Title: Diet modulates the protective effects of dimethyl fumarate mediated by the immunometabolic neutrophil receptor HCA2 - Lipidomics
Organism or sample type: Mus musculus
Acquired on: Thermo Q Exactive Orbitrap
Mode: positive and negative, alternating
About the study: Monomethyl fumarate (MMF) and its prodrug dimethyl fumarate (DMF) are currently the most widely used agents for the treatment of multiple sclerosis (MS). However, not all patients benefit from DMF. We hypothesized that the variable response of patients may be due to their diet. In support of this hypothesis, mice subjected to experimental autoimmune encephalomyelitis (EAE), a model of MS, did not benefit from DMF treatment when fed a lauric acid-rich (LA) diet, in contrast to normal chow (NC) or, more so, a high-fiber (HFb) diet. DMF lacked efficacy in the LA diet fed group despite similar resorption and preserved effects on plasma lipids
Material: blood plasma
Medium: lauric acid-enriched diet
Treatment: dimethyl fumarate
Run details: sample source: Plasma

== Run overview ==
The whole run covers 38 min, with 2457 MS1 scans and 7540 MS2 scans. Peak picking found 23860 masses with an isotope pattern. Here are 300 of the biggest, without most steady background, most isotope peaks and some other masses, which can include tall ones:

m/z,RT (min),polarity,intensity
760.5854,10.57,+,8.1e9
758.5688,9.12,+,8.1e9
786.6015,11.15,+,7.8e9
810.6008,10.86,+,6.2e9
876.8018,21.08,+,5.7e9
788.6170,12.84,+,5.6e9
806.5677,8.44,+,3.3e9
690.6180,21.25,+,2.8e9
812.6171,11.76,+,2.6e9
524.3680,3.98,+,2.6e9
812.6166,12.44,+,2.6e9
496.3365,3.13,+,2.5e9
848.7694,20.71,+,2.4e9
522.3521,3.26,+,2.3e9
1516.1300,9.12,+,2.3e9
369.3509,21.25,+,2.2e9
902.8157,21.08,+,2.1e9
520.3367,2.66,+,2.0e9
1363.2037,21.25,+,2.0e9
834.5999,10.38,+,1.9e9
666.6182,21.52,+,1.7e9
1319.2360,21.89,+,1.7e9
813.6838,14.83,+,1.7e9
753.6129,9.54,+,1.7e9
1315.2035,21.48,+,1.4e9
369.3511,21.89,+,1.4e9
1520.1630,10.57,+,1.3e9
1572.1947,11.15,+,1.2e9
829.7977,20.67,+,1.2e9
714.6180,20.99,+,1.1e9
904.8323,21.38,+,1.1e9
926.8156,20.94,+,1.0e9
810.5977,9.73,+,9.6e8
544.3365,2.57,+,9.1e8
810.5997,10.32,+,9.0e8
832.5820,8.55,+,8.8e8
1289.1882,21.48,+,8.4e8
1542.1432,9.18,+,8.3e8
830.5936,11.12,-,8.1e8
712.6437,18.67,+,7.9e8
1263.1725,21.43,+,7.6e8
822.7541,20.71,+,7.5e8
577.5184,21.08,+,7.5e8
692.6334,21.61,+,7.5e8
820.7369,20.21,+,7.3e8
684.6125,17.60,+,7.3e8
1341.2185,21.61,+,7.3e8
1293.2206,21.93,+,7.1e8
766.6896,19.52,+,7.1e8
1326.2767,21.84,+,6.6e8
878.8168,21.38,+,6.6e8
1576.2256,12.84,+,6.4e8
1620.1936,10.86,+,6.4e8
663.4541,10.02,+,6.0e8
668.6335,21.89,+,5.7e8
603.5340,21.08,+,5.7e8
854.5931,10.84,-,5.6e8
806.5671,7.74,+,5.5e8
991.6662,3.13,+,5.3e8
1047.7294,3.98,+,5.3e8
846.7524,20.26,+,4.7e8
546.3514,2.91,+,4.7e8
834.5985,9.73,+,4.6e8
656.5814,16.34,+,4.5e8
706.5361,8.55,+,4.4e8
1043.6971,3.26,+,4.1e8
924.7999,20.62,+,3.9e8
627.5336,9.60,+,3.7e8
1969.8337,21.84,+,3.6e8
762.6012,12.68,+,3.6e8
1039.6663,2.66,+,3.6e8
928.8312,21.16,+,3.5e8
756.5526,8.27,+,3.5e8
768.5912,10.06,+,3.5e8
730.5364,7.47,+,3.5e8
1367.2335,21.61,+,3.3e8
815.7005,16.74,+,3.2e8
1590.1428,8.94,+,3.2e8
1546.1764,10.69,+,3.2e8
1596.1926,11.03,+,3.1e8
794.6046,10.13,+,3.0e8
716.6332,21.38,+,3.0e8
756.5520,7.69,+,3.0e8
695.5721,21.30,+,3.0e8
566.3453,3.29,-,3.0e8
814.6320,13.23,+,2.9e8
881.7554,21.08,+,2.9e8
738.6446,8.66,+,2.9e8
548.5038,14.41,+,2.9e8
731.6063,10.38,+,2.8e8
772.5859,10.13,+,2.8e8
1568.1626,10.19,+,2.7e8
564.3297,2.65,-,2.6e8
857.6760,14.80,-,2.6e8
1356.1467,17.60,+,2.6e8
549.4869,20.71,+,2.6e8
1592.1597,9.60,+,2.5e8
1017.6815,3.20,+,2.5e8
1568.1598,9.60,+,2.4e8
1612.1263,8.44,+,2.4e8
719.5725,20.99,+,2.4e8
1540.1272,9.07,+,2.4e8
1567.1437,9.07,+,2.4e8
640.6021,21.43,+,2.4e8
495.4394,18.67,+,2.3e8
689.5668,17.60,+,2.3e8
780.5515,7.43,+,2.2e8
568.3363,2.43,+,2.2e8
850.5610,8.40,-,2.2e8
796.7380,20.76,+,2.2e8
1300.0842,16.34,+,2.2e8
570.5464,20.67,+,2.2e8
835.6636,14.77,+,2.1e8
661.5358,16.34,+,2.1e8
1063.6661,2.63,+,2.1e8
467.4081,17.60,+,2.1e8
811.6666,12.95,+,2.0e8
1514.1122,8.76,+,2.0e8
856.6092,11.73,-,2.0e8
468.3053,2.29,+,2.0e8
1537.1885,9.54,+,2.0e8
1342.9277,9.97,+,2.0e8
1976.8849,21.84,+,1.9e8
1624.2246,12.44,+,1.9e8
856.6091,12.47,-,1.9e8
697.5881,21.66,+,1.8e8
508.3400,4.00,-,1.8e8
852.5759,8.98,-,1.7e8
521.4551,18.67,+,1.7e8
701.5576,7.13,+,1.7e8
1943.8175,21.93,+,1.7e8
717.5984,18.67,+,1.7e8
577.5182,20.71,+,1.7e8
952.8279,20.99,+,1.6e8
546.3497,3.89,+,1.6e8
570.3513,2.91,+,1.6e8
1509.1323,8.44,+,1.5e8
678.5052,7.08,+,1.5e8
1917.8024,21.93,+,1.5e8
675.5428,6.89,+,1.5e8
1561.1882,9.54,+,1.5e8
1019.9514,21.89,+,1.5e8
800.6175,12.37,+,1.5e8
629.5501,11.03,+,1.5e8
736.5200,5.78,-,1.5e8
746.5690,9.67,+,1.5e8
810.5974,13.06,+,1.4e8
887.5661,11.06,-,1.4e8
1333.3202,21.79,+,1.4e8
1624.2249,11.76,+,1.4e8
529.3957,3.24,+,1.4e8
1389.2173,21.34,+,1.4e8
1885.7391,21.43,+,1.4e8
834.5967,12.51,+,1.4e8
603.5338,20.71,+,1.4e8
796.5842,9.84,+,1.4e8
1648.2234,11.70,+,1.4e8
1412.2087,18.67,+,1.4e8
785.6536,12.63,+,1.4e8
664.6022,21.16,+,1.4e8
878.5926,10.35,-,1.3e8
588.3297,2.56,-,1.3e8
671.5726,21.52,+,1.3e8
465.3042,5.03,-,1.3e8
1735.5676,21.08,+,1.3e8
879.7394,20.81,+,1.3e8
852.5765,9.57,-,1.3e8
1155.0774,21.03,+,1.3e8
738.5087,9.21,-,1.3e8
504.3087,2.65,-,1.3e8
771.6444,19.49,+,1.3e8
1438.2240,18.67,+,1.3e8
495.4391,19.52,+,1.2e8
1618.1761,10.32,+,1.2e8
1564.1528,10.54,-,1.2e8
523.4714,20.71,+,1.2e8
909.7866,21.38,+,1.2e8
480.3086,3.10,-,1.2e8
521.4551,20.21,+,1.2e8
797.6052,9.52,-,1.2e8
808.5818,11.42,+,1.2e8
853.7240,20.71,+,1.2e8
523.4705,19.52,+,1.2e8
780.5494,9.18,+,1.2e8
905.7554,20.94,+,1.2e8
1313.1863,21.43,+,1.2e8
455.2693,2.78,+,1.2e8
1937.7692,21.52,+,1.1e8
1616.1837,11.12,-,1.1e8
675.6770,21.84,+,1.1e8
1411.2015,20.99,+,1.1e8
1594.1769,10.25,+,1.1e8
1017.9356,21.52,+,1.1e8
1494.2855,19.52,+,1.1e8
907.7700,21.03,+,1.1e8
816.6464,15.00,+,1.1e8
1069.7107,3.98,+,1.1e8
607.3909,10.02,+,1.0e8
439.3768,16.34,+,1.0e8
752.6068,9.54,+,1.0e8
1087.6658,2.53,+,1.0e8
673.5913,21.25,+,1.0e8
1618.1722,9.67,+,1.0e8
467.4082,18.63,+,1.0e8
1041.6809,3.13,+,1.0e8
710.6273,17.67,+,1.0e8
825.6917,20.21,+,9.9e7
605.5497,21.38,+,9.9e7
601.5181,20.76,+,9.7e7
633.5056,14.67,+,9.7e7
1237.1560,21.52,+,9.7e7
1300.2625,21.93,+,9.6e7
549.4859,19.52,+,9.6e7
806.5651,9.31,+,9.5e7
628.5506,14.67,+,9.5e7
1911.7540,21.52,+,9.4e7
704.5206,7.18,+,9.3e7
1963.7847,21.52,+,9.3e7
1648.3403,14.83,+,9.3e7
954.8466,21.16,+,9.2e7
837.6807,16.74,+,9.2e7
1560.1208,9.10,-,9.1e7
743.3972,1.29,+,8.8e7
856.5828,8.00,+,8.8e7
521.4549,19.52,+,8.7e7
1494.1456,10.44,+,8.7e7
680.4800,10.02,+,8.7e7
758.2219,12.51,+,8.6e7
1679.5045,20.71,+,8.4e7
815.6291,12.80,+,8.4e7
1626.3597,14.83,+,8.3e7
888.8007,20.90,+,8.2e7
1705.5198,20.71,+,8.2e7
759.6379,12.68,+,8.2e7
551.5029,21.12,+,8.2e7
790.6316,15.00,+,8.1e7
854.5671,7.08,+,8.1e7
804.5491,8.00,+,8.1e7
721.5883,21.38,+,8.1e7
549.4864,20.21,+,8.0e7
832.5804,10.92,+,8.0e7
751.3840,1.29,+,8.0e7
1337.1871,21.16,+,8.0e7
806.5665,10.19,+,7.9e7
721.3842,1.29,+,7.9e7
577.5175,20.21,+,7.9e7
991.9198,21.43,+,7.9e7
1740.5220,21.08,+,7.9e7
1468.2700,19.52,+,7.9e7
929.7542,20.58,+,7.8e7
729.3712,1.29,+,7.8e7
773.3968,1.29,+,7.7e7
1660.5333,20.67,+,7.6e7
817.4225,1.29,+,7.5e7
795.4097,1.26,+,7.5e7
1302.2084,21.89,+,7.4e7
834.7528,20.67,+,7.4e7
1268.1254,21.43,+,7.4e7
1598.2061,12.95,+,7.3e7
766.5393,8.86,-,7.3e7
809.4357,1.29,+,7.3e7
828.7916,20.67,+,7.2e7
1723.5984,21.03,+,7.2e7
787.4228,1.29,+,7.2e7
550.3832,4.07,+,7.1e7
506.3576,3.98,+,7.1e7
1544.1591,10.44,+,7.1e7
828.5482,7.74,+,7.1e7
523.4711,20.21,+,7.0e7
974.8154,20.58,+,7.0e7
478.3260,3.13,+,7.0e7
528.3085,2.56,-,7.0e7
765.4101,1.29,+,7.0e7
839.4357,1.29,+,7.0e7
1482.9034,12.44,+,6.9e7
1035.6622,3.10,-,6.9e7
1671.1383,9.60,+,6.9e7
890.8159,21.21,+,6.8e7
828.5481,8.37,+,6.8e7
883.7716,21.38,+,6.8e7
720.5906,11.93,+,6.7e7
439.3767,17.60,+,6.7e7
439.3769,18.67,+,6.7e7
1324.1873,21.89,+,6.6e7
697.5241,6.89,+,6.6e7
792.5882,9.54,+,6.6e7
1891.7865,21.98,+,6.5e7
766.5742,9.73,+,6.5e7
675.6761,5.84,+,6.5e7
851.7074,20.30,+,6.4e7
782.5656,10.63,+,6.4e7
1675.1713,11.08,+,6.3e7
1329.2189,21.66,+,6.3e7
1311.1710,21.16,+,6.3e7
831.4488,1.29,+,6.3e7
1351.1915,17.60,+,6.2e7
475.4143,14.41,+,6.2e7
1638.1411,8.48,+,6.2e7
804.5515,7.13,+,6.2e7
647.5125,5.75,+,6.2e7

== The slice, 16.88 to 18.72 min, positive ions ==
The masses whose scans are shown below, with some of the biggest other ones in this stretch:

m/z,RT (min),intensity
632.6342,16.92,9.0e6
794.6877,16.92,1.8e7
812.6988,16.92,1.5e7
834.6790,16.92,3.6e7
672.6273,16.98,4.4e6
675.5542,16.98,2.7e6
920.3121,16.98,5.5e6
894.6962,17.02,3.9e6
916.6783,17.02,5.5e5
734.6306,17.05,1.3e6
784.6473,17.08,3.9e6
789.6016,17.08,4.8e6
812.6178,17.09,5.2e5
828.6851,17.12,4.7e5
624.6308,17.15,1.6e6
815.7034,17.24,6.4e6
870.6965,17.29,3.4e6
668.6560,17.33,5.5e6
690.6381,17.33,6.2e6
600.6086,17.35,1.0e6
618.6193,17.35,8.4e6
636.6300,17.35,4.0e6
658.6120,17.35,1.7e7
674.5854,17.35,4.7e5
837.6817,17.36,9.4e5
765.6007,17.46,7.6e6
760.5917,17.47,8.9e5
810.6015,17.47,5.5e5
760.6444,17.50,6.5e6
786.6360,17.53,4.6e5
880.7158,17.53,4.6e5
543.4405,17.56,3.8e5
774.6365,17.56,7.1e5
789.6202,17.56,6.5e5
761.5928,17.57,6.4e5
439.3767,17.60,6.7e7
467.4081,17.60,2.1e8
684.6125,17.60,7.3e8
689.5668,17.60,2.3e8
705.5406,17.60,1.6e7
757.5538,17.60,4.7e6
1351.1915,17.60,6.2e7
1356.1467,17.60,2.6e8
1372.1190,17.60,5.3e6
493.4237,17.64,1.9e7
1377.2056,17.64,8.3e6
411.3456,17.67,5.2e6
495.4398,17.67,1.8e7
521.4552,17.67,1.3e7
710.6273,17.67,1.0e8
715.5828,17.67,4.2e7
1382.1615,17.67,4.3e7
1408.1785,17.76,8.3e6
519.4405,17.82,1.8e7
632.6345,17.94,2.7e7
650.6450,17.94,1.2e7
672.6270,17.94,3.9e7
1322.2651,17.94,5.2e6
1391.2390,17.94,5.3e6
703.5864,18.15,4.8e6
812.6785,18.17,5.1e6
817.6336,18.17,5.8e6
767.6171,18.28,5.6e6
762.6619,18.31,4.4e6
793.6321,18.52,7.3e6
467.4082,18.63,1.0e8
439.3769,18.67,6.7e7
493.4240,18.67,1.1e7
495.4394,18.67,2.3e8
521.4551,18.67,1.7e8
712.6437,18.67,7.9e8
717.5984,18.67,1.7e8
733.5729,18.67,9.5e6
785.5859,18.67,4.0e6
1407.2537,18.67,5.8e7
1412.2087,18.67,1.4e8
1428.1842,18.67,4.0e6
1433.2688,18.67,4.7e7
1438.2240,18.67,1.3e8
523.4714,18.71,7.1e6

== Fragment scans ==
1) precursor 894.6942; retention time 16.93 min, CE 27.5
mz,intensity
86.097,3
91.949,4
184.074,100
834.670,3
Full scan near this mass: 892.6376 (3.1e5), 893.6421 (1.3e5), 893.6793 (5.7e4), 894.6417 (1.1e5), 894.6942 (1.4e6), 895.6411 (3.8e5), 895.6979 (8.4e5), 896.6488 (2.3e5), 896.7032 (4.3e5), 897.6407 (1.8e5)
Level 3: PC 44:4 | C52H96NO8P | [M+H]+.
Peak assignments:
  m/z 184.074 C5H15NO4P+

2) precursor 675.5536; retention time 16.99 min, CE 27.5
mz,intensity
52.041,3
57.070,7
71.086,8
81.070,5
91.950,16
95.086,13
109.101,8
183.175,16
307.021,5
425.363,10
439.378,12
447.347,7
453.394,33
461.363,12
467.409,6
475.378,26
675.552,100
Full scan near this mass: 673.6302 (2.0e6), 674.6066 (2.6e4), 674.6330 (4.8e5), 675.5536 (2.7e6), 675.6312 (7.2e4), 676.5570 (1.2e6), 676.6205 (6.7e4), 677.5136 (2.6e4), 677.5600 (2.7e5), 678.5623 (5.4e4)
Tentative composition C40H76NaO6+.
Peak assignments:
  m/z 57.070 C4H9+
  m/z 71.086 C5H11+
  m/z 81.070 C6H9+
  m/z 95.086 C7H11+
  m/z 109.101 C8H13+
  m/z 183.175 C12H23O+
  m/z 447.347 C26H48NaO4+
  m/z 461.363 C27H50NaO4+
  m/z 475.378 C28H52NaO4+
  m/z 675.552 precursor

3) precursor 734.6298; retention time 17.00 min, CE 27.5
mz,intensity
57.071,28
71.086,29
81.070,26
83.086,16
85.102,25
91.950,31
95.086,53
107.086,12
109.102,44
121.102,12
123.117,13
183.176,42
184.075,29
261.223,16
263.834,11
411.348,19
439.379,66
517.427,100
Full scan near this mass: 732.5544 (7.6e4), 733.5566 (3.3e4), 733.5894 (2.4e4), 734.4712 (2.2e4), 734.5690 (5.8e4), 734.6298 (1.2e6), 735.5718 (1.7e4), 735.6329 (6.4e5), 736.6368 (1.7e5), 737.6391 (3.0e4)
Composition C45H84NO6+; not identified further. Estimated probability 1.00.
Peak assignments:
  m/z 57.071 C4H9+
  m/z 71.086 C5H11+
  m/z 81.070 C6H9+
  m/z 83.086 C6H11+
  m/z 85.102 C6H13+
  m/z 95.086 C7H11+
  m/z 107.086 C8H11+
  m/z 109.102 C8H13+
  m/z 121.102 C9H13+
  m/z 123.117 C9H15+
  m/z 183.176 C12H23O+
  m/z 184.075 C12H10NO+
  m/z 261.223 C18H29O+
  m/z 411.348 C25H47O4+
  m/z 439.379 C27H51O4+
  m/z 517.427 C33H57O4+

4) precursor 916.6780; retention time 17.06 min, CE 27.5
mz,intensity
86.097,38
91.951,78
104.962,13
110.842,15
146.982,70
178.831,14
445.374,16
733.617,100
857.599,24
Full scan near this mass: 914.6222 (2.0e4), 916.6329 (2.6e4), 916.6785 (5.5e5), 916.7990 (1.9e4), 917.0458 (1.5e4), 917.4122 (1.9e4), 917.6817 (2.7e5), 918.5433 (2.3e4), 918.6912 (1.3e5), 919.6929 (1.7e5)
Appears at about the same time as scan 1, and the two masses fit one molecule, C52H96NO8P, as [M+H]+ there and [M+Na]+ here. Probably PC 44:4, C52H96NO8P, as [M+Na]+. Another ion of the same compound would help confirm this. Estimated probability 0.85.
Peak assignments:
  m/z 86.097 C5H12N+
  m/z 146.982 C2H5NaO4P+
  m/z 857.599 C49H87NaO8P+ (loss of C3H9N)

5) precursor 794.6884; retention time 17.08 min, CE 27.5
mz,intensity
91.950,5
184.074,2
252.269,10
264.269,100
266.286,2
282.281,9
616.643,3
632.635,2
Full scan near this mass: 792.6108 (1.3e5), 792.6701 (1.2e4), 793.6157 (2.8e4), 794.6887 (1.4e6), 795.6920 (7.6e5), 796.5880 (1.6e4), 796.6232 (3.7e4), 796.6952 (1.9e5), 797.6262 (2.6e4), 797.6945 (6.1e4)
C48H92NO7+; most likely C48H93NO8 as [M+H-H2O]+. No structure assigned. Estimated probability 0.97.
Peak assignments:
  m/z 252.269 C17H34N+
  m/z 264.269 C18H34N+
  m/z 282.281 C18H36NO+

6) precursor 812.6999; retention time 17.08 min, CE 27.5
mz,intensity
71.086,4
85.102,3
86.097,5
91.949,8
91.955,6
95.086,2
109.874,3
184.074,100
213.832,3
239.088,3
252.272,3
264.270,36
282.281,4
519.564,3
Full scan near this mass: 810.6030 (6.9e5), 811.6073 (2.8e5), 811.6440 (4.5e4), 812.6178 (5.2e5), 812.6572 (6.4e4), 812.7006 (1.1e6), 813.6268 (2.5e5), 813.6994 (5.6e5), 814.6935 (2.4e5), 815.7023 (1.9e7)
Level 3: HexCer 18:1;O2/24:0 | C48H93NO8 | [M+H]+. Double-bond positions are not determined.
Peak assignments:
  m/z 71.086 C5H11+
  m/z 264.270 C18H34N+
  m/z 282.281 C18H36NO+

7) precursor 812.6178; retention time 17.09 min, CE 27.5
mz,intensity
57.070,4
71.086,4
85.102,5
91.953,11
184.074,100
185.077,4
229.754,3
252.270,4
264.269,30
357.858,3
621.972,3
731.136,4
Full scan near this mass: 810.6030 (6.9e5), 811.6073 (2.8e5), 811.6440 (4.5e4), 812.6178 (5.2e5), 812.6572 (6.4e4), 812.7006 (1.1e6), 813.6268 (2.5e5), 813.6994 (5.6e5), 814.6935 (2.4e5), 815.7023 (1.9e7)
[M+H]+ of PC 38:3, C46H86NO8P. Estimated probability 0.97.
Peak assignments:
  m/z 57.070 C4H9+
  m/z 71.086 C5H11+
  m/z 85.102 C6H13+
  m/z 184.074 C5H15NO4P+
  m/z 264.269 C18H34N+

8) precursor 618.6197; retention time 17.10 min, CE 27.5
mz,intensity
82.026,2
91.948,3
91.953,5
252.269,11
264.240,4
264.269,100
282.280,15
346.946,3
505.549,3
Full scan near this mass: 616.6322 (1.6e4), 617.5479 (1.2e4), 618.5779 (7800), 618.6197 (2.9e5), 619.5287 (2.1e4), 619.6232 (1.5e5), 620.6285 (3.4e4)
Lipid: Cer 18:1;O2/23:0 (C41H81NO3, [M+H-H2O]+).
Peak assignments:
  m/z 252.269 C17H34N+
  m/z 264.269 C18H34N+
  m/z 282.280 C18H36NO+

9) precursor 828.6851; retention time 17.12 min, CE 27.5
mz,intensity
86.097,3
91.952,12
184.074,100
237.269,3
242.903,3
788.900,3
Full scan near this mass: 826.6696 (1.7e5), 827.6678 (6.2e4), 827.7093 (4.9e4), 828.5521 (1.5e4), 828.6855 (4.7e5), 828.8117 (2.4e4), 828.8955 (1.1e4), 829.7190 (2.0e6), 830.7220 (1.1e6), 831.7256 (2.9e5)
Level 3: PC O-40:2 | C48H94NO7P | [M+H]+. Sum composition; the individual chains are not resolved.
Peak assignments:
  m/z 184.074 C5H15NO4P+

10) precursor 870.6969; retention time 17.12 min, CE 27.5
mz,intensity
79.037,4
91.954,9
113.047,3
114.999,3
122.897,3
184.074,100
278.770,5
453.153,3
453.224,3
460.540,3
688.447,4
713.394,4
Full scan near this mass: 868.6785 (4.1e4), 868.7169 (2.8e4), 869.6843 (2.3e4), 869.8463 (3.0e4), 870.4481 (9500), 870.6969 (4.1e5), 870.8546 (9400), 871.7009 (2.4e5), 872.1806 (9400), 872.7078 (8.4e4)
Fragments are those of a phosphatidylcholine. Mass fits PC 42:2, C50H96NO8P, as [M+H]+.
Peak assignments:
  m/z 184.074 C5H15NO4P+

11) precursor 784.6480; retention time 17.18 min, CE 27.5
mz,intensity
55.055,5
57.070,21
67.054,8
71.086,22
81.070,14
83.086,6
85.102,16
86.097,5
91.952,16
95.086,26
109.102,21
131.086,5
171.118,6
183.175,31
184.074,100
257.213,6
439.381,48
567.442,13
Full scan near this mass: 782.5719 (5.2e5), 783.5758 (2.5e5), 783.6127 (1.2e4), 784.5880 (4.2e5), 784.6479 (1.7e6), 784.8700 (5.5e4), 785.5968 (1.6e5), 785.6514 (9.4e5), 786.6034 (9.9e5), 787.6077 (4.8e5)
triacylglycerol; TG 46:6; C49H82O6; [M+NH4]+.
Peak assignments:
  m/z 55.055 C4H7+
  m/z 57.070 C4H9+
  m/z 67.054 C5H7+
  m/z 71.086 C5H11+
  m/z 81.070 C6H9+
  m/z 83.086 C6H11+
  m/z 85.102 C6H13+
  m/z 95.086 C7H11+
  m/z 109.102 C8H13+
  m/z 131.086 C10H11+
  m/z 171.118 C13H15+
  m/z 183.175 C12H23O+
  m/z 257.213 C15H29O3+
  m/z 439.381 C27H51O4+
  m/z 567.442 C37H59O4+

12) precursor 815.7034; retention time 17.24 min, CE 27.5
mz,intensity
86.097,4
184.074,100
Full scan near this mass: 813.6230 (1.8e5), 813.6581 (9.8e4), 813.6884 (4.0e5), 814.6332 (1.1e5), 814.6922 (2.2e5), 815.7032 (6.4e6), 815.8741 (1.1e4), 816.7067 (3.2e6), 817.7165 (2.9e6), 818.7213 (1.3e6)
Lipid: SM 42:1;O2 (C47H95N2O6P, [M+H]+).
Peak assignments:
  m/z 86.097 C5H12N+
  m/z 184.074 C5H15NO4P+

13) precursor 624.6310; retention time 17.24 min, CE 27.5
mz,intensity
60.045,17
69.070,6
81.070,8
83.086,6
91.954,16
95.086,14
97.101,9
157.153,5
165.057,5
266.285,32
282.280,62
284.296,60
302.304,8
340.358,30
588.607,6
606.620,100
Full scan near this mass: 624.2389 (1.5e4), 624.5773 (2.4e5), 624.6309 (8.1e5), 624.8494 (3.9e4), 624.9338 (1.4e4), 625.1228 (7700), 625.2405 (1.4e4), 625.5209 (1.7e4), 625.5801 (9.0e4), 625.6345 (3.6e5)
Level 3: C40H81NO3 | [M+H]+ | Cer 40:0;O2 or isomer.
Peak assignments:
  m/z 95.086 C7H11+
  m/z 97.101 C7H13+
  m/z 266.285 C18H36N+
  m/z 284.296 C18H38NO+
  m/z 302.304 C18H40NO2+
  m/z 340.358 C22H46NO+
  m/z 588.607 C40H78NO+ (loss of 2 H2O)
  m/z 606.620 C40H80NO2+ (loss of H2O)

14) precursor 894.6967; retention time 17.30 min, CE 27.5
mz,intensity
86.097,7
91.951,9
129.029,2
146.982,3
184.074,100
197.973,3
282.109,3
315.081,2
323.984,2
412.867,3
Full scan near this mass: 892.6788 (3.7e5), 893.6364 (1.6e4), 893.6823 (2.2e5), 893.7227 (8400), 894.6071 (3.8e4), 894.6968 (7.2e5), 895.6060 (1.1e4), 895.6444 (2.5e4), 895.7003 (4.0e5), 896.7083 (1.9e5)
C52H97NO8P+; most likely C52H96NO8P as [M+H]+. No structure assigned. Estimated probability 0.95.
Peak assignments:
  m/z 86.097 C5H12N+
  m/z 184.074 C5H15NO4P+

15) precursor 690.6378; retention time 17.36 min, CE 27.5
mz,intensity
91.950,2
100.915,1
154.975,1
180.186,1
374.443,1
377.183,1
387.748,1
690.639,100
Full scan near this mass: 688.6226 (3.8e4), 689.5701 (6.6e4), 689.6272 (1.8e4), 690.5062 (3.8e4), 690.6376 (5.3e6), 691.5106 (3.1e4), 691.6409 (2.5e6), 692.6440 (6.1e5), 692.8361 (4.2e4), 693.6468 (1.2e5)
Composition C42H85NNaO4+; not identified further. Another ion of the same compound would help confirm this.

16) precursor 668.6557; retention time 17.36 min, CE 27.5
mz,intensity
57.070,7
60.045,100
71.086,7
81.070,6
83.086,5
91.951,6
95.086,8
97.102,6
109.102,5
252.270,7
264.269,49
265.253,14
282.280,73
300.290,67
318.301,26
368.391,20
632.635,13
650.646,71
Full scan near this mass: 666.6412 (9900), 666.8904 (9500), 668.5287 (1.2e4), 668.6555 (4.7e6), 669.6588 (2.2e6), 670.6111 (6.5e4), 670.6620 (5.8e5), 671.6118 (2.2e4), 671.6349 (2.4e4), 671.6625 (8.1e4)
A weak lead: Cer 42:0;O3, C42H85NO4, [M+H]+. Estimated probability 0.55.
Peak assignments:
  m/z 57.070 C4H9+
  m/z 60.045 C2H6NO+
  m/z 71.086 C5H11+
  m/z 81.070 C6H9+
  m/z 83.086 C6H11+
  m/z 95.086 C7H11+
  m/z 97.102 C7H13+
  m/z 109.102 C8H13+
  m/z 252.270 C17H34N+
  m/z 264.269 C18H34N+
  m/z 265.253 C18H33O+
  m/z 282.280 C18H36NO+
  m/z 300.290 C18H38NO2+
  m/z 318.301 C18H40NO3+
  m/z 368.391 C24H50NO+
  m/z 632.635 C42H82NO2+ (loss of 2 H2O)
  m/z 650.646 C42H84NO3+ (loss of H2O)

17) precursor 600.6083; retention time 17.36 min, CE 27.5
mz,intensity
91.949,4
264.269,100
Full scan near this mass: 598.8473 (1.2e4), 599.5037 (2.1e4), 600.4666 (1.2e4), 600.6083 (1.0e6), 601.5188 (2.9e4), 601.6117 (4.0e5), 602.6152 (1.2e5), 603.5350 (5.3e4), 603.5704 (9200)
Tentative composition C41H78NO+. Another ion of the same compound would help confirm this. Estimated probability 0.75.
Peak assignments:
  m/z 264.269 C18H34N+

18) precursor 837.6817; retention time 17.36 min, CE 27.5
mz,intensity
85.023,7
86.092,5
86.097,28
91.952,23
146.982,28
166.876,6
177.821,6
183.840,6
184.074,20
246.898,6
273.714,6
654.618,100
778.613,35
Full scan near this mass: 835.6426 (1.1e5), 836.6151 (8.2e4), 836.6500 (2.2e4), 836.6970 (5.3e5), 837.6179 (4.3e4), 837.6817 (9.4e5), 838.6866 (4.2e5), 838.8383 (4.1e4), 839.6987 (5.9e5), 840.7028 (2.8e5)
Probably SM 42:1;O2, C47H95N2O6P, as [M+Na]+. Estimated probability 0.77.
Peak assignments:
  m/z 86.097 C5H12N+
  m/z 778.613 C44H86NNaO6P+ (loss of C3H9N)

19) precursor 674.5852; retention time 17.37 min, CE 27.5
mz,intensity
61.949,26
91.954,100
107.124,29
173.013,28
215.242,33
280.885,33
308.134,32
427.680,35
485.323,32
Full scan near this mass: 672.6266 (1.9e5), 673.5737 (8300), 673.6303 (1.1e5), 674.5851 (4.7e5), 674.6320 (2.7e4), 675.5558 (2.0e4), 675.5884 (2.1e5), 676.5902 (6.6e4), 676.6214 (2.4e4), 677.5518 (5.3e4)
Composition C41H81KNO3+; not identified further. Another ion of the same compound would help confirm this. Much of the strong signal is not assigned to this ion.

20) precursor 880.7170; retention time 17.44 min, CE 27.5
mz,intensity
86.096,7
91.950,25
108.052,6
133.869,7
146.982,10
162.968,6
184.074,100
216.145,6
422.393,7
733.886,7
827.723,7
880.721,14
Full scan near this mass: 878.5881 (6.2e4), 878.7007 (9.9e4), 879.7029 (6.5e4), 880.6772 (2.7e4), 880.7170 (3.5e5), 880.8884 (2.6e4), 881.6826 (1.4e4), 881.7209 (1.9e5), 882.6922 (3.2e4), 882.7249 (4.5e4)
Probably PC O-44:4, C52H98NO7P, as [M+H]+. A better scan would help confirm this. Estimated probability 0.75.
Peak assignments:
  m/z 86.096 C5H12N+
  m/z 184.074 C5H15NO4P+
  m/z 880.721 precursor

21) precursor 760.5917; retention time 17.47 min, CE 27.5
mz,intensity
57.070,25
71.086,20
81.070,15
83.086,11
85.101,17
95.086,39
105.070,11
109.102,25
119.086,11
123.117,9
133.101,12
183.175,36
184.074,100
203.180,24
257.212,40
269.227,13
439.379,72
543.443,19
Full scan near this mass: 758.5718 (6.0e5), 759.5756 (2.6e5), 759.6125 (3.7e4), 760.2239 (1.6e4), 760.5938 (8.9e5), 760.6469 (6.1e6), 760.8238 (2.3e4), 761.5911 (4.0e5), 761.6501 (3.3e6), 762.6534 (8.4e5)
Tentative composition C42H83NO8P+. A better scan would help confirm this. Estimated probability 0.71. The spectrum may be mixed.
Peak assignments:
  m/z 57.070 C4H9+
  m/z 71.086 C5H11+
  m/z 81.070 C6H9+
  m/z 83.086 C6H11+
  m/z 85.101 C6H13+
  m/z 95.086 C7H11+
  m/z 105.070 C8H9+
  m/z 109.102 C8H13+
  m/z 119.086 C9H11+
  m/z 123.117 C9H15+
  m/z 133.101 C10H13+
  m/z 183.175 C12H23O+
  m/z 184.074 C5H15NO4P+
  m/z 203.180 C15H23+
  m/z 257.212 C15H29O3+
  m/z 269.227 C20H29+
  m/z 439.379 C27H51O4+

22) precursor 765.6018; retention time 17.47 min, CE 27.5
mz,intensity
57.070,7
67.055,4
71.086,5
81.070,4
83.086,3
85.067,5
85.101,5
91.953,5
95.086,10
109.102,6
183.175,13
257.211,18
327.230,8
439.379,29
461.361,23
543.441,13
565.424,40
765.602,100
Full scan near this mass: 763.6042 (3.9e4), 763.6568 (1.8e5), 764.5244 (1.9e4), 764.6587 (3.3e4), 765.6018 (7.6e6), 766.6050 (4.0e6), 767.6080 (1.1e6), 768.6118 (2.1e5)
Tentative composition C47H82NaO6+.
Peak assignments:
  m/z 57.070 C4H9+
  m/z 67.055 C5H7+
  m/z 71.086 C5H11+
  m/z 81.070 C6H9+
  m/z 83.086 C6H11+
  m/z 85.101 C6H13+
  m/z 95.086 C7H11+
  m/z 109.102 C8H13+
  m/z 183.175 C12H23O+
  m/z 257.211 C15H29O3+
  m/z 565.424 C35H58NaO4+
  m/z 765.602 precursor

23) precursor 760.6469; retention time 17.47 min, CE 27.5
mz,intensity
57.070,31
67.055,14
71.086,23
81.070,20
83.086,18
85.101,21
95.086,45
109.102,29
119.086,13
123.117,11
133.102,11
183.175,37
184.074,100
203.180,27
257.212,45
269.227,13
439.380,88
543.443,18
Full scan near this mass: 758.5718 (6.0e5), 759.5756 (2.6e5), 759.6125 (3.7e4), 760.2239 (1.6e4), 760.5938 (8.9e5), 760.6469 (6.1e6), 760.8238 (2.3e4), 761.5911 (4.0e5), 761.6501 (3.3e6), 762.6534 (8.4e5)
triacylglycerol; TG 44:4; C47H82O6; [M+NH4]+.
Peak assignments:
  m/z 57.070 C4H9+
  m/z 67.055 C5H7+
  m/z 71.086 C5H11+
  m/z 81.070 C6H9+
  m/z 83.086 C6H11+
  m/z 85.101 C6H13+
  m/z 95.086 C7H11+
  m/z 109.102 C8H13+
  m/z 119.086 C9H11+
  m/z 123.117 C9H15+
  m/z 133.102 C10H13+
  m/z 183.175 C12H23O+
  m/z 203.180 C15H23+
  m/z 257.212 C15H29O3+
  m/z 269.227 C20H29+
  m/z 439.380 C27H51O4+
  m/z 543.443 C35H59O4+

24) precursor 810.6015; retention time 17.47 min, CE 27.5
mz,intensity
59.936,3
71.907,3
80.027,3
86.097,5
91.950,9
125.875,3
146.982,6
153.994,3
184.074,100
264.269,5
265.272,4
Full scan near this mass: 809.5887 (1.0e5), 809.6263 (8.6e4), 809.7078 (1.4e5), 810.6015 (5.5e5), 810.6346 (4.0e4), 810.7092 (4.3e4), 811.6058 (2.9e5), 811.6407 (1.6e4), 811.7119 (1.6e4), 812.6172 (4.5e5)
C46H85NO8P+; most likely C46H84NO8P as [M+H]+. No structure assigned. Estimated probability 0.97.
Peak assignments:
  m/z 86.097 C5H12N+
  m/z 184.074 C5H15NO4P+
  m/z 264.269 C18H34N+

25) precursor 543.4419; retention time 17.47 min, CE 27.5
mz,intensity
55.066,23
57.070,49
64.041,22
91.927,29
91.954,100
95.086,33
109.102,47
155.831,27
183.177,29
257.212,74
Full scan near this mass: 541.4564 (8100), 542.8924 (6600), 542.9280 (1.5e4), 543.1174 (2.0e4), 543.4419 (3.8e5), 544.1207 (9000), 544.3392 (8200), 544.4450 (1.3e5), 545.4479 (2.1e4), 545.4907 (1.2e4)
Elutes with scan 23, which has this ion among its fragments, so it may be a piece formed before the scan. From this scan alone: Low-mass fragments fit 109.102 C8H13+, 95.086 C7H11+, 57.070 C4H9+. Formula: undetermined. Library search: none.

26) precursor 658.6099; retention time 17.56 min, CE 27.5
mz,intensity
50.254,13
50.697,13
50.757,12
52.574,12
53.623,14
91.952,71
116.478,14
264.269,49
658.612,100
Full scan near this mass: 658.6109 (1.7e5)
Elutes with scan 19, and together they fit one molecule, C41H81NO3, as [M+K]+ there and [M+Na]+ here. The ion is then C41H81NNaO3+.

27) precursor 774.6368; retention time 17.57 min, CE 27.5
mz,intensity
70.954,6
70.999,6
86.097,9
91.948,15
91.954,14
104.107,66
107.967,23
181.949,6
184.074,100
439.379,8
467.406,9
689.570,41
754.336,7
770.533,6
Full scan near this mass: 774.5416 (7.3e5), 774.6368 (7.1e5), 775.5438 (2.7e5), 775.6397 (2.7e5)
Probably PC O-36:1, C44H88NO7P, as [M+H]+. Estimated probability 0.90. The spectrum may be mixed.
Peak assignments:
  m/z 86.097 C5H12N+
  m/z 104.107 C5H14NO+
  m/z 184.074 C5H15NO4P+
  m/z 439.379 C27H51O4+
  m/z 689.570 C43H78O4P+

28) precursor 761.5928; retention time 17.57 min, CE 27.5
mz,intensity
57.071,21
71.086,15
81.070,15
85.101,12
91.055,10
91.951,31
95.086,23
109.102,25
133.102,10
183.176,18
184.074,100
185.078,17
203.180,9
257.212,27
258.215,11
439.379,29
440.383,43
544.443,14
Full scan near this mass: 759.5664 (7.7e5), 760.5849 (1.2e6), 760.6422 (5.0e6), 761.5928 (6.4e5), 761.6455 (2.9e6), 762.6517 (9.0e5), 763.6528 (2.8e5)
Probably PC 34:1, C42H82NO8P, as [M+H]+. The selected precursor is its M+1 isotope peak. Estimated probability 0.73. The spectrum may be mixed.

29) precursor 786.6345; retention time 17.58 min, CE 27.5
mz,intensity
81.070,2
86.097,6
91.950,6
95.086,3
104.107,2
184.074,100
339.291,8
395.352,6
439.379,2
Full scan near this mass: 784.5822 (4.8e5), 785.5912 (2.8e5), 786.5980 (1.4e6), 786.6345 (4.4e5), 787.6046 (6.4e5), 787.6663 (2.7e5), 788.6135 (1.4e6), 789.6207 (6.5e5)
C45H89NO7P+; most likely C45H88NO7P as [M+H]+. No structure assigned. Estimated probability 0.93. Class: Glycerophospholipids.
Peak assignments:
  m/z 86.097 C5H12N+
  m/z 184.074 C5H15NO4P+
  m/z 339.291 C21H39O3+
  m/z 395.352 C25H47O3+

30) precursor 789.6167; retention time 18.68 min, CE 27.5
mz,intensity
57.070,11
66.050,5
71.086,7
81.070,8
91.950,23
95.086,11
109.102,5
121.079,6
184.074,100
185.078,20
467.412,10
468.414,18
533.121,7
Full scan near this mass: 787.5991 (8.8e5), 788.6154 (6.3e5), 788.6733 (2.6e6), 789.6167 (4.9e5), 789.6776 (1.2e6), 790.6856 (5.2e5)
A weak lead: PC 36:1, C44H86NO8P, [M+H]+. The selected precursor is its M+1 isotope peak. Estimated probability 0.66. The spectrum may be mixed.

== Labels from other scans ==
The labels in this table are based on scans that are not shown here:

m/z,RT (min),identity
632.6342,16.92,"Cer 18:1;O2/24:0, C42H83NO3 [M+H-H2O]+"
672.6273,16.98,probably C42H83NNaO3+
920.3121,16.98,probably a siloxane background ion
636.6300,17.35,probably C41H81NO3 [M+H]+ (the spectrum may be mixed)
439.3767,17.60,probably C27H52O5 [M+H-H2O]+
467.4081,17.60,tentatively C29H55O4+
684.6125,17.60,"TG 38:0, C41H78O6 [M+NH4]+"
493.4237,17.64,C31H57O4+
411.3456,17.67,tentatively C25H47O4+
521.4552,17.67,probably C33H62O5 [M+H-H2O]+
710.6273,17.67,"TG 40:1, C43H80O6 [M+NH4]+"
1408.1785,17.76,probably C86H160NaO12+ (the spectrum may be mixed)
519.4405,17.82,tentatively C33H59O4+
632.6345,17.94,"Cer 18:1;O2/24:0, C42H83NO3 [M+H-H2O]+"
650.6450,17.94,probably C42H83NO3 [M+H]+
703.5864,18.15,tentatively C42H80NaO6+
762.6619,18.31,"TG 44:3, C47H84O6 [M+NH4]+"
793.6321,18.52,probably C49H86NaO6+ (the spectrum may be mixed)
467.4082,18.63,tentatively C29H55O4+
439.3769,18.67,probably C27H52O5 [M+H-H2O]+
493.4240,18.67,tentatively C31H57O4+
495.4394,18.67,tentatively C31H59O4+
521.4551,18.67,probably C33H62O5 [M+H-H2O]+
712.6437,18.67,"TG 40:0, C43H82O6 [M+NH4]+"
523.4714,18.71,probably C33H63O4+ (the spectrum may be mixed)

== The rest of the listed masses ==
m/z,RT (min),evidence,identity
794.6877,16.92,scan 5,probably C48H93NO8 [M+H-H2O]+
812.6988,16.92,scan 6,"HexCer 18:1;O2/24:0, C48H93NO8 [M+H]+"
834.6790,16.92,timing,probably [M+Na]+ of the molecule that gives 812.6988 (HexCer 18:1;O2/24:0)
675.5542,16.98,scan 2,tentatively C40H76NaO6+
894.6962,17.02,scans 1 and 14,"PC 44:4, C52H96NO8P [M+H]+"
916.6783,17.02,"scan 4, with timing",probably [M+Na]+ of the molecule that gives 894.6962 (PC 44:4)
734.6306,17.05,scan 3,C45H84NO6+
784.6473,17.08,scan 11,"TG 46:6, C49H82O6 [M+NH4]+"
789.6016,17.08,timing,probably [M+Na]+ of the molecule that gives 784.6473 (TG 46:6)
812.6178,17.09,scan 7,"PC 38:3, C46H86NO8P [M+H]+"
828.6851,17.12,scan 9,"PC O-40:2, C48H94NO7P [M+H]+"
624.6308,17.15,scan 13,"tentatively Cer 40:0;O2 or an isomer, C40H81NO3 [M+H]+"
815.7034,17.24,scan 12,"SM 42:1;O2, C47H95N2O6P [M+H]+"
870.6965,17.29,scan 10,"PC 42:2, C50H96NO8P [M+H]+"
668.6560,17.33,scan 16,"tentatively Cer 42:0;O3, C42H85NO4 [M+H]+"
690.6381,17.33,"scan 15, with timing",probably [M+Na]+ of the molecule that gives 668.6560 (tentatively Cer 42:0;O3)
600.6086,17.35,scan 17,tentatively C41H78NO+
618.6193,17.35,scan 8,"Cer 18:1;O2/23:0, C41H81NO3 [M+H-H2O]+"
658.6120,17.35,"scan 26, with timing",probably [M+Na]+ of the molecule that gives 636.6300 (C41H81NO3)
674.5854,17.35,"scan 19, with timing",probably [M+K]+ of the molecule that gives 636.6300 (C41H81NO3)
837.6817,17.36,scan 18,"likely SM 42:1;O2, C47H95N2O6P [M+Na]+"
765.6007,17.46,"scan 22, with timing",probably [M+Na]+ of the molecule that gives 760.6444 (TG 44:4)
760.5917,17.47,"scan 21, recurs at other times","tentatively C42H83NO8P+ (the spectrum may be mixed) (perhaps background, or a peak's tail)"
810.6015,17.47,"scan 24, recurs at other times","probably C46H84NO8P [M+H]+ (perhaps background, or a peak's tail)"
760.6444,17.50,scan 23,"TG 44:4, C47H82O6 [M+NH4]+"
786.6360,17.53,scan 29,probably C45H88NO7P [M+H]+
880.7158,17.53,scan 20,"likely PC O-44:4, C52H98NO7P [M+H]+"
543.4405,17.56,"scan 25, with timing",probably an in-source fragment of the molecule that gives 760.6444 (TG 44:4)
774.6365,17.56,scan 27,"likely PC O-36:1, C44H88NO7P [M+H]+ (the spectrum may be mixed)"
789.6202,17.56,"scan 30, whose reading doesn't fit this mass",unknown
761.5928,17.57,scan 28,perhaps an isotope peak of C42H83NO8P+
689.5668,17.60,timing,probably [M+Na]+ of the molecule that gives 684.6125 (TG 38:0)
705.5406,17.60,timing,probably [M+K]+ of the molecule that gives 684.6125 (TG 38:0)
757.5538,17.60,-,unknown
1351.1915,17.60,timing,probably [2M+NH4]+ of the molecule that gives 684.6125 (TG 38:0)
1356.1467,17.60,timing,probably [2M+Na]+ of the molecule that gives 684.6125 (TG 38:0)
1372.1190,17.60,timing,probably [2M+K]+ of the molecule that gives 684.6125 (TG 38:0)
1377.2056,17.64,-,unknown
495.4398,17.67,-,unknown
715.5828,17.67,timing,probably [M+Na]+ of the molecule that gives 710.6273 (TG 40:1)
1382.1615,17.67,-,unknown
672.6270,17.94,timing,probably [M+Na]+ of the molecule that gives 650.6450 (C42H83NO3)
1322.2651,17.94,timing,probably [2M+Na]+ of the molecule that gives 632.6345 (Cer 18:1;O2/24:0)
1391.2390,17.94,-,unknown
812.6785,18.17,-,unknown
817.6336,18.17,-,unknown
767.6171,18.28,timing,probably [M+Na]+ of the molecule that gives 762.6619 (TG 44:3)
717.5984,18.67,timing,probably [M+Na]+ of the molecule that gives 712.6437 (TG 40:0)
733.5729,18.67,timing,probably [M+K]+ of the molecule that gives 712.6437 (TG 40:0)
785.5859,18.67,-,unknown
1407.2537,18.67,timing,probably [2M+NH4]+ of the molecule that gives 712.6437 (TG 40:0)
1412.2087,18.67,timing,probably [2M+Na]+ of the molecule that gives 712.6437 (TG 40:0)
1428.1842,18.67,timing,probably [2M+K]+ of the molecule that gives 712.6437 (TG 40:0)
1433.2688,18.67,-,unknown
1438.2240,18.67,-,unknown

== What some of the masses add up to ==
- At 16.92 min, 2 masses probably come from one molecule, HexCer 18:1;O2/24:0 (C48H93NO8): 812.6988 [M+H]+ and 834.6790 [M+Na]+.
- At 17.02 min, 2 masses probably come from one molecule, PC 44:4 (C52H96NO8P): 894.6962 [M+H]+ and 916.6783 [M+Na]+.
- At 17.08 min, 2 masses probably come from one molecule, TG 46:6 (C49H82O6): 784.6473 [M+NH4]+ and 789.6016 [M+Na]+.
- At 17.33 min, 2 masses probably come from one molecule, tentatively Cer 42:0;O3 (C42H85NO4): 668.6560 [M+H]+ and 690.6381 [M+Na]+.
- At 17.35 min, 3 masses probably come from one molecule, C41H81NO3: 636.6300 [M+H]+, 658.6120 [M+Na]+ and 674.5854 [M+K]+.
- At 17.50 min, 3 masses probably come from one molecule, TG 44:4 (C47H82O6): 760.6444 [M+NH4]+, 765.6007 [M+Na]+ and 543.4405 fragment.
- At 17.60 min, 6 masses probably come from one molecule, TG 38:0 (C41H78O6): 684.6125 [M+NH4]+, 689.5668 [M+Na]+, 705.5406 [M+K]+, 1356.1467 [2M+Na]+, 1351.1915 [2M+NH4]+ and 1372.1190 [2M+K]+.
- At 17.67 min, 2 masses probably come from one molecule, TG 40:1 (C43H80O6): 710.6273 [M+NH4]+ and 715.5828 [M+Na]+.
- At 17.94 min, 2 masses probably come from one molecule, Cer 18:1;O2/24:0 (C42H83NO3): 632.6345 [M+H-H2O]+ and 1322.2651 [2M+Na]+.
- At 17.94 min, 2 masses probably come from one molecule, C42H83NO3: 650.6450 [M+H]+ and 672.6270 [M+Na]+.
- At 18.31 min, 2 masses probably come from one molecule, TG 44:3 (C47H84O6): 762.6619 [M+NH4]+ and 767.6171 [M+Na]+.
- At 18.67 min, 6 masses probably come from one molecule, TG 40:0 (C43H82O6): 712.6437 [M+NH4]+, 717.5984 [M+Na]+, 733.5729 [M+K]+, 1412.2087 [2M+Na]+, 1407.2537 [2M+NH4]+ and 1428.1842 [2M+K]+.